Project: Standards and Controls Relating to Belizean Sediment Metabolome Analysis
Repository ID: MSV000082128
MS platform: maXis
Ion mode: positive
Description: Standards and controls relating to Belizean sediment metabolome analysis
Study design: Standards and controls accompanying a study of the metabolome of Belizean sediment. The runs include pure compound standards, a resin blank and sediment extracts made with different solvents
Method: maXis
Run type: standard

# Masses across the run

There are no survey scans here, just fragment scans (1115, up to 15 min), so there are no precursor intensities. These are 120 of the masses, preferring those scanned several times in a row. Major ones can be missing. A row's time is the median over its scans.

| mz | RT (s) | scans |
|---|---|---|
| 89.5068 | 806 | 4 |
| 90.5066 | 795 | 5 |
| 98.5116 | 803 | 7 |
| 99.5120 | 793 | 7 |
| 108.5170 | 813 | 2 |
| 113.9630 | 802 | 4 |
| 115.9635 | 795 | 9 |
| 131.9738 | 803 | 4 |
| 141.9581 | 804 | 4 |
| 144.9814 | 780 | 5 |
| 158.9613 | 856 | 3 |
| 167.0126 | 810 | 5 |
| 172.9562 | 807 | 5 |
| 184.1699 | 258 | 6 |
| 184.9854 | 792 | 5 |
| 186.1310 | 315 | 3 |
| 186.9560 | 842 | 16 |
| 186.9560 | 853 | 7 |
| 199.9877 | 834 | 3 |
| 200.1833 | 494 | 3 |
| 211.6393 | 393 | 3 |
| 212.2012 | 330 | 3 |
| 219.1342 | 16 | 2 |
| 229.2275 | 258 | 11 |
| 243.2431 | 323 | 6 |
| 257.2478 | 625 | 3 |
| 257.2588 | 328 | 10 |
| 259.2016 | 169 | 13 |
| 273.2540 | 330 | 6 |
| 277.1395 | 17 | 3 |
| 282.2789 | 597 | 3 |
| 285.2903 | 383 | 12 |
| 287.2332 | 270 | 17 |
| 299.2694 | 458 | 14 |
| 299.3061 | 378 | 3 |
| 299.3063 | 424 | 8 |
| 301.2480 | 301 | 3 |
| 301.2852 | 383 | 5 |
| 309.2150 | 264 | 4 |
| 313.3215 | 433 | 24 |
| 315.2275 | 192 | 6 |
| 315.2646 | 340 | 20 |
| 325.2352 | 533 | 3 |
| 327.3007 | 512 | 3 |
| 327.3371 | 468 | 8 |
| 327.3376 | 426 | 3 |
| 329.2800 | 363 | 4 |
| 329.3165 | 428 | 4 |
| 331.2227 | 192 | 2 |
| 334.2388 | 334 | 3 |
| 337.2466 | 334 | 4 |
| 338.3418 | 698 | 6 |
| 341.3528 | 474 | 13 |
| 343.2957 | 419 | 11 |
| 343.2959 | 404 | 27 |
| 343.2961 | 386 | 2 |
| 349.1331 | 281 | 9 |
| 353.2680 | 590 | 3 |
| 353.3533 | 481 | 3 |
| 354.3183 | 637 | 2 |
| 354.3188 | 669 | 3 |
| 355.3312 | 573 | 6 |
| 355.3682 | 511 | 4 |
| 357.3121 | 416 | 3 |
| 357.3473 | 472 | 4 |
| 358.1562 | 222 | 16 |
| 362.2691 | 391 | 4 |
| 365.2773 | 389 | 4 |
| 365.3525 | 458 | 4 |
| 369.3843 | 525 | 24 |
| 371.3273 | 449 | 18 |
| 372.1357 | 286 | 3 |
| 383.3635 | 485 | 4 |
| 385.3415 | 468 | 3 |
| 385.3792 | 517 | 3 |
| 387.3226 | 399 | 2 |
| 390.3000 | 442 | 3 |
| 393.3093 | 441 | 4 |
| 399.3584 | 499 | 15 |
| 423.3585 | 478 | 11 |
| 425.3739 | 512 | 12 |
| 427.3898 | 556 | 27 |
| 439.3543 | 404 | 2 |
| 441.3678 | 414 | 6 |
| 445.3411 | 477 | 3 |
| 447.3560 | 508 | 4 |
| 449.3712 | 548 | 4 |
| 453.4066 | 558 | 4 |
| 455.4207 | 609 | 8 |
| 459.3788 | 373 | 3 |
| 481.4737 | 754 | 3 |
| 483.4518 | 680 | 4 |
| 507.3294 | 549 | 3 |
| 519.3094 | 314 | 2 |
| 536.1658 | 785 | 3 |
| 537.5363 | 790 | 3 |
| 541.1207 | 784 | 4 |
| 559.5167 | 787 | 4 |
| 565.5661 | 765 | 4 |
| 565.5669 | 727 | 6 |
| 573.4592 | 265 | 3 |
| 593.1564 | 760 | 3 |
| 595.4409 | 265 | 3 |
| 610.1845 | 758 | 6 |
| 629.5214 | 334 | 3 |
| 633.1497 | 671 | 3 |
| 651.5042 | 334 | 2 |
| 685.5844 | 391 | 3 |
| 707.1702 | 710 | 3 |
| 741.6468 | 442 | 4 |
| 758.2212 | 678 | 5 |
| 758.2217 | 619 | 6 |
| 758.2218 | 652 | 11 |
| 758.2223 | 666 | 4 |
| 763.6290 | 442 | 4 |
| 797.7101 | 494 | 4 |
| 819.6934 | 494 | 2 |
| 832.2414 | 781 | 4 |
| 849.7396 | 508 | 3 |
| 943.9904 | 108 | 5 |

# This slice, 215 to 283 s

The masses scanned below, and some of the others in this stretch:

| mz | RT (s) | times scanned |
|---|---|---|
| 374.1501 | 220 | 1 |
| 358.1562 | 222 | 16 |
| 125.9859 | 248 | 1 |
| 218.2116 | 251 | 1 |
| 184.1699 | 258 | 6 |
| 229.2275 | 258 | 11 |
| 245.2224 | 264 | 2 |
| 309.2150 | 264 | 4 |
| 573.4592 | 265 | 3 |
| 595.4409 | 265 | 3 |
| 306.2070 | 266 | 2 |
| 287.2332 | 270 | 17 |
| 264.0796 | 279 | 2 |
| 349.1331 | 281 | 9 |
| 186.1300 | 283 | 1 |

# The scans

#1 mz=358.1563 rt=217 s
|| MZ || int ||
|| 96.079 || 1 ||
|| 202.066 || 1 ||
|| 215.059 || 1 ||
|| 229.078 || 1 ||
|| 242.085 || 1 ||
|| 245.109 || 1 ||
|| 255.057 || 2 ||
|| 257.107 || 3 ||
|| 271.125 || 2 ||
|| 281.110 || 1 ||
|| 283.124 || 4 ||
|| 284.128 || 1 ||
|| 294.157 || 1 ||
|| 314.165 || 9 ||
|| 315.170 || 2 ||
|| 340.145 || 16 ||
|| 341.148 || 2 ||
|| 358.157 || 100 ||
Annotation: [M+H]+ of Danofloxacin (C19H20FN3O3); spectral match. CN1CC2CC1CN2c1cc2c(cc1F)c(=O)c(C(=O)O)cn2C1CC1 No standard was run, so an isomer is possible. Class: Quinolines and derivatives.
Peak assignments: 96.079 = C6H10N+ | 202.066 = C12H9FNO+ | 215.059 = C12H8FN2O+ | 257.107 = C15H14FN2O+ | 294.157 = C18H20N3O+ (loss of CHFO2) | 314.165 = C18H21FN3O+ (loss of CO2) | 358.157 = C19H21FN3O3+ (precursor)

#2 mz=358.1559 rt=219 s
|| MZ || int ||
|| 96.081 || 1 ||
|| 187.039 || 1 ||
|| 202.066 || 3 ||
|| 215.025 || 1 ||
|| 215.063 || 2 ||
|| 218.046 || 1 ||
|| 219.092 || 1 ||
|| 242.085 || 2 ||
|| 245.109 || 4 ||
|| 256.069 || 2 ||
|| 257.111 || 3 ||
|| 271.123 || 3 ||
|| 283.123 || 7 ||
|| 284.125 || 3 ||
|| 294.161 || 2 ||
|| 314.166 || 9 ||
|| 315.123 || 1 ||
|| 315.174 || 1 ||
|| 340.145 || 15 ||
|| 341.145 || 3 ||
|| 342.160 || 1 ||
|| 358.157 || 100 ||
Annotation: Mass differences fit C2H5NO2 to 283.123.

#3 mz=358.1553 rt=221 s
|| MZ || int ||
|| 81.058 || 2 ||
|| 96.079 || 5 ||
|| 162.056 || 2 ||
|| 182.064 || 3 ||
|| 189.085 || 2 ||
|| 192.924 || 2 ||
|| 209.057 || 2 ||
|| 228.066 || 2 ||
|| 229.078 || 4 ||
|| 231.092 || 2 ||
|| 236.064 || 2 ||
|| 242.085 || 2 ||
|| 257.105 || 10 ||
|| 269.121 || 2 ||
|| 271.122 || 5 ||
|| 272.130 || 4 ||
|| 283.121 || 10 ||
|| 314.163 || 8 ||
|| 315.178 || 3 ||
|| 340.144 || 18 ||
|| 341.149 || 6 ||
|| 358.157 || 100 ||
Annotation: Mass differences fit H2O to 340.144. Formula candidates: C22H20N3O2+ 0.12.

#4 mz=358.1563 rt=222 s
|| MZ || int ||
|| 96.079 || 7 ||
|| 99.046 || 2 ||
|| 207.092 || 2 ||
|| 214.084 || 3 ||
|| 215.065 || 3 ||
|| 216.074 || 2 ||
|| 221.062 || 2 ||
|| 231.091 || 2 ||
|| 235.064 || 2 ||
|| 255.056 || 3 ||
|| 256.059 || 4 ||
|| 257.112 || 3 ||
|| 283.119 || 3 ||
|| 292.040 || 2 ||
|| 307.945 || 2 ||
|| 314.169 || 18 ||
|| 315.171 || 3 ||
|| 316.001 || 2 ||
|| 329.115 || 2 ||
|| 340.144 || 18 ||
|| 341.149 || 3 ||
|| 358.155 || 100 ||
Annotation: [M+H]+ of C19H20FN3O3; best candidate, uncertain: Danofloxacin, CN1CC2CC1CN2c1cc2c(cc1F)c(=O)c(C(=O)O)cn2C1CC1.

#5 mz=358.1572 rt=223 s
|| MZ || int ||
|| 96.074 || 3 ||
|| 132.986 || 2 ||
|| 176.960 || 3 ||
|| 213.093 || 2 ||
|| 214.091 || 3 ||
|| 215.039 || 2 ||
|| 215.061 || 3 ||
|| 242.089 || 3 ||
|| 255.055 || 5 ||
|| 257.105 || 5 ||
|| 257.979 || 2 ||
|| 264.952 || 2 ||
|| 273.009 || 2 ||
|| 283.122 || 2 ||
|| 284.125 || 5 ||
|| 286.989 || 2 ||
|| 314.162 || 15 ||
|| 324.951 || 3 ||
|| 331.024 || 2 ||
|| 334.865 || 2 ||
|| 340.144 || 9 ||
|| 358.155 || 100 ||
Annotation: Ion formula C19H21FN3O3+; adduct and structure open. This scan alone may not settle the call.

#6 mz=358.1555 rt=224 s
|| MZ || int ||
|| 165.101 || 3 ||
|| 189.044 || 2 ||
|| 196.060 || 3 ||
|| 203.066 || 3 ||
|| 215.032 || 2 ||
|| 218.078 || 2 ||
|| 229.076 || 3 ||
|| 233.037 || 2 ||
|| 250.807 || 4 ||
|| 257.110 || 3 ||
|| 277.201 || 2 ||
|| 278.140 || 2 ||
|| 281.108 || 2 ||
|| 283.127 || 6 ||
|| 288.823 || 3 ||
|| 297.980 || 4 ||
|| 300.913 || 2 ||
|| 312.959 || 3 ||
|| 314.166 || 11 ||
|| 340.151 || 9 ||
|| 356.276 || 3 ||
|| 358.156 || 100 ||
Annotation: Ion formula C19H21FN3O3+; adduct and structure open.

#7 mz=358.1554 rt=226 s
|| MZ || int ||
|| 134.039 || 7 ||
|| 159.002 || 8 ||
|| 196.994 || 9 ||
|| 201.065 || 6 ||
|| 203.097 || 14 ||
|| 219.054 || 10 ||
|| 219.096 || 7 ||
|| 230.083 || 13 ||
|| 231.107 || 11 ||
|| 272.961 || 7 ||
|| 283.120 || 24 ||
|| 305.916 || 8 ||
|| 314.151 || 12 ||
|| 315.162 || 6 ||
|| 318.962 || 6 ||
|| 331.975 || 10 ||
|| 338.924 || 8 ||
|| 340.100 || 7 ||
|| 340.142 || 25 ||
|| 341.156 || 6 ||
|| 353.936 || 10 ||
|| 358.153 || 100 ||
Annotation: Likely Danofloxacin, CN1CC2CC1CN2c1cc2c(cc1F)c(=O)c(C(=O)O)cn2C1CC1 (C19H20FN3O3, [M+H]+).

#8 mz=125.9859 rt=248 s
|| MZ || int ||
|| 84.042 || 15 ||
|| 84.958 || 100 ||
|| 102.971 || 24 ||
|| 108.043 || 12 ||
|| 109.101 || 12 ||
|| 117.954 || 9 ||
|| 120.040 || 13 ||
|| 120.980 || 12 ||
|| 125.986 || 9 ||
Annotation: Reads as calcium adduct ion (CaC3H4NO2+).

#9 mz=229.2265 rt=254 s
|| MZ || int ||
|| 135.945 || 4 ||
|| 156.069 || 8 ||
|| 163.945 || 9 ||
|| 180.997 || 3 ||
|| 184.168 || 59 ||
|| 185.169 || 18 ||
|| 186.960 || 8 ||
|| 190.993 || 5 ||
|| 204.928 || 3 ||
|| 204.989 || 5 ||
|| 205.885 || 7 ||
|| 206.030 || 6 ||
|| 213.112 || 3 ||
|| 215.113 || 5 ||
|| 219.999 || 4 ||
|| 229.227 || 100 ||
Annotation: Likely N-[3-(dimethylamino)propyl]octanamide, CCCCCCCC(=O)NCCCN(C)C (C13H28N2O, [M+H]+). Likely class: Fatty Acyls. This scan alone may not settle the call.
Peak assignments: 184.168 = C11H22NO+ (loss of C2H7N) | 229.227 = C13H29N2O+ (precursor)
Chance of each structure for C13H28N2O [M+H]+: N-[3-(dimethylamino)propyl]octanamide, CCCCCCCC(=O)NCCCN(C)C, p=73% | something else, p=27%

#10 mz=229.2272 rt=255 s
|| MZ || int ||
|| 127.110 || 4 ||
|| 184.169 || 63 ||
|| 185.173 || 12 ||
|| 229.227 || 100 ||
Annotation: Mass differences fit C2H7N to 184.169. Formula candidates: C13H29N2O+ 0.26.

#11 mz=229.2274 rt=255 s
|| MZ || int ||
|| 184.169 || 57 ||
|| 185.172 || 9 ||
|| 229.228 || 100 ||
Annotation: Mass differences fit C2H7N to 184.169. Formula candidates: C13H29N2O+ 0.21.

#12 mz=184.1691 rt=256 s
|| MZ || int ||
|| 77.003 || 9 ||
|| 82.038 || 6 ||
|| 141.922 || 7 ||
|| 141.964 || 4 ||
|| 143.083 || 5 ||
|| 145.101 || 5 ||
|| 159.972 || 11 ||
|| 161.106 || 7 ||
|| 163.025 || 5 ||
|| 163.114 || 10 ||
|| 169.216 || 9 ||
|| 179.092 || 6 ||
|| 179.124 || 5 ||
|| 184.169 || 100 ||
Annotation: Ion formula C11H22NO+; adduct and structure open. Possibly formed in the source.

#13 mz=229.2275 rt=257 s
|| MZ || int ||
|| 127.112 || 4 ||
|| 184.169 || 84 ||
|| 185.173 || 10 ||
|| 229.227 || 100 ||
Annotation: Likely N-[3-(dimethylamino)propyl]octanamide, CCCCCCCC(=O)NCCCN(C)C (C13H28N2O, [M+H]+). Likely class: Fatty Acyls.
Peak assignments: 184.169 = C11H22NO+ (loss of C2H7N) | 229.227 = C13H29N2O+ (precursor)
Chance of each structure for C13H28N2O [M+H]+: N-[3-(dimethylamino)propyl]octanamide, CCCCCCCC(=O)NCCCN(C)C, p=78% | something else, p=22%

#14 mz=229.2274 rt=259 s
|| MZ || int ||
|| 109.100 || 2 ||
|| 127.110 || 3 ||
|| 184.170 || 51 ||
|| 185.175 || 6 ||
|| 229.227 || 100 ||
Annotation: Tentative composition C13H29N2O+. The call may need more than this one scan.

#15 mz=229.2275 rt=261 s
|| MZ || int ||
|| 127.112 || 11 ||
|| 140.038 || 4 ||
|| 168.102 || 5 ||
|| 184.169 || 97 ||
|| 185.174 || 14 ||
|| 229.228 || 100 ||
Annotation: Mass differences fit C2H7N to 184.169. Formula candidates: C13H29N2O+ 0.18.

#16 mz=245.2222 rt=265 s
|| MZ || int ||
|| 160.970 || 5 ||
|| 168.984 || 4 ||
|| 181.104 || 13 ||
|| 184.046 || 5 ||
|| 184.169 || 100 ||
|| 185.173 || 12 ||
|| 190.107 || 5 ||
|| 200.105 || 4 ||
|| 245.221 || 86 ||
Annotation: Formula candidates: C13H29N2O2+ 0.12.

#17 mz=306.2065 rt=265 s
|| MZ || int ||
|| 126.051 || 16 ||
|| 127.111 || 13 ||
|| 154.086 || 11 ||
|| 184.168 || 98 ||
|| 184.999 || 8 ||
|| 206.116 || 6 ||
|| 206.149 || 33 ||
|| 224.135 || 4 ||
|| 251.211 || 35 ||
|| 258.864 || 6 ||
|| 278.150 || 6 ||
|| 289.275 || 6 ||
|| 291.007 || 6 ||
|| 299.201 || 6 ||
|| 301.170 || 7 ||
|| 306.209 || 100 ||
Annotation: No confident match or formula.

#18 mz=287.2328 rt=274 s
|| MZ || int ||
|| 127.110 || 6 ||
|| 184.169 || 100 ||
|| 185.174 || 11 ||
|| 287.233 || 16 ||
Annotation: Likely carboxymethyl-dimethyl-[3-(octanoylamino)propyl]azanium, CCCCCCCC(=O)NCCC[N+](C)(C)CC(=O)[O-] (C15H30N2O3, [M+H]+).
Peak assignments: 127.110 = C8H15O+ from *C(=O)CCCCCCC | 184.169 = C11H22NO+ from *CCCNC(=O)CCCCCCC | 287.233 = C15H31N2O3+ (precursor)
Chance of each structure for C15H30N2O3 [M+H]+: carboxymethyl-dimethyl-[3-(octanoylamino)propyl]azanium, CCCCCCCC(=O)NCCC[N+](C)(C)CC(=O)[O-], p=81% | something else, p=19%

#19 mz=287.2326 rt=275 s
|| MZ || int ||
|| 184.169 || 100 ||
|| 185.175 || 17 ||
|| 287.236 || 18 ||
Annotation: Formula candidates: C15H31N2O3+ 0.50.

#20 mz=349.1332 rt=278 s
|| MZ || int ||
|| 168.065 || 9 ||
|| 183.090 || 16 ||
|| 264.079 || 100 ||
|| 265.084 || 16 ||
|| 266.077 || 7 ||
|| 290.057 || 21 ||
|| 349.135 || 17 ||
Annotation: [M+H]+ of Torasemide (C16H20N4O3S); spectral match. Cc1cccc(Nc2ccncc2S(=O)(=O)NC(=O)NC(C)C)c1. (Organoheterocyclic compounds > Pyridines and derivatives).
Peak assignments: 168.065 = C8H10NO3+ | 290.057 = C13H12N3O3S+ from *C(=O)NS(=O)(=O)c1cnccc1Nc1cccc(C)c1

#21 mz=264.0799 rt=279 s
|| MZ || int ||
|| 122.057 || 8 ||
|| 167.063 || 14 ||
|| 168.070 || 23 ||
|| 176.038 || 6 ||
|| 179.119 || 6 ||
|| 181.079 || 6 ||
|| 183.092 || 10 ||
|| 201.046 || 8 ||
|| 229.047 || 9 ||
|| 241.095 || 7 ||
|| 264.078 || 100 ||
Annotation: Tentative composition C12H14N3O2S+. Possibly formed in the source.
Peak assignments: 167.063 = C8H11N2S+ (loss of C4H3NO2) | 168.070 = C8H12N2S+• | 176.038 = C9H8N2S+• | 201.046 = C11H9N2S+ (loss of CH5NO2) | 264.078 = C12H14N3O2S+ (precursor)

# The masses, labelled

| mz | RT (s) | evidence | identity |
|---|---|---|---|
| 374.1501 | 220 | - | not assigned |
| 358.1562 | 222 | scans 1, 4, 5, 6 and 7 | putatively Danofloxacin, C19H20FN3O3 [M+H]+ |
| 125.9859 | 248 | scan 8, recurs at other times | probably a calcium adduct ion (perhaps background, or a peak's tail) |
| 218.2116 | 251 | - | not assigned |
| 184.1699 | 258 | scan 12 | probably C11H22NO+ |
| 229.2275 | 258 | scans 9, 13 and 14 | likely N-[3-(dimethylamino)propyl]octanamide, C13H28N2O [M+H]+, usually a lab contaminant |
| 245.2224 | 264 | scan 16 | not assigned |
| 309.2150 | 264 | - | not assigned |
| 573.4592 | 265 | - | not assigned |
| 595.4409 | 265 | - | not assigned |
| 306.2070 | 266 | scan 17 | not assigned |
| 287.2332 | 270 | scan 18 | likely carboxymethyl-dimethyl-[3-(octanoylamino)propyl]azanium, C15H30N2O3 [M+H]+, usually a lab contaminant |
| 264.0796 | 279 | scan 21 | tentatively C12H14N3O2S+ |
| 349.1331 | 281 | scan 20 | putatively Torasemide, C16H20N4O3S [M+H]+ |
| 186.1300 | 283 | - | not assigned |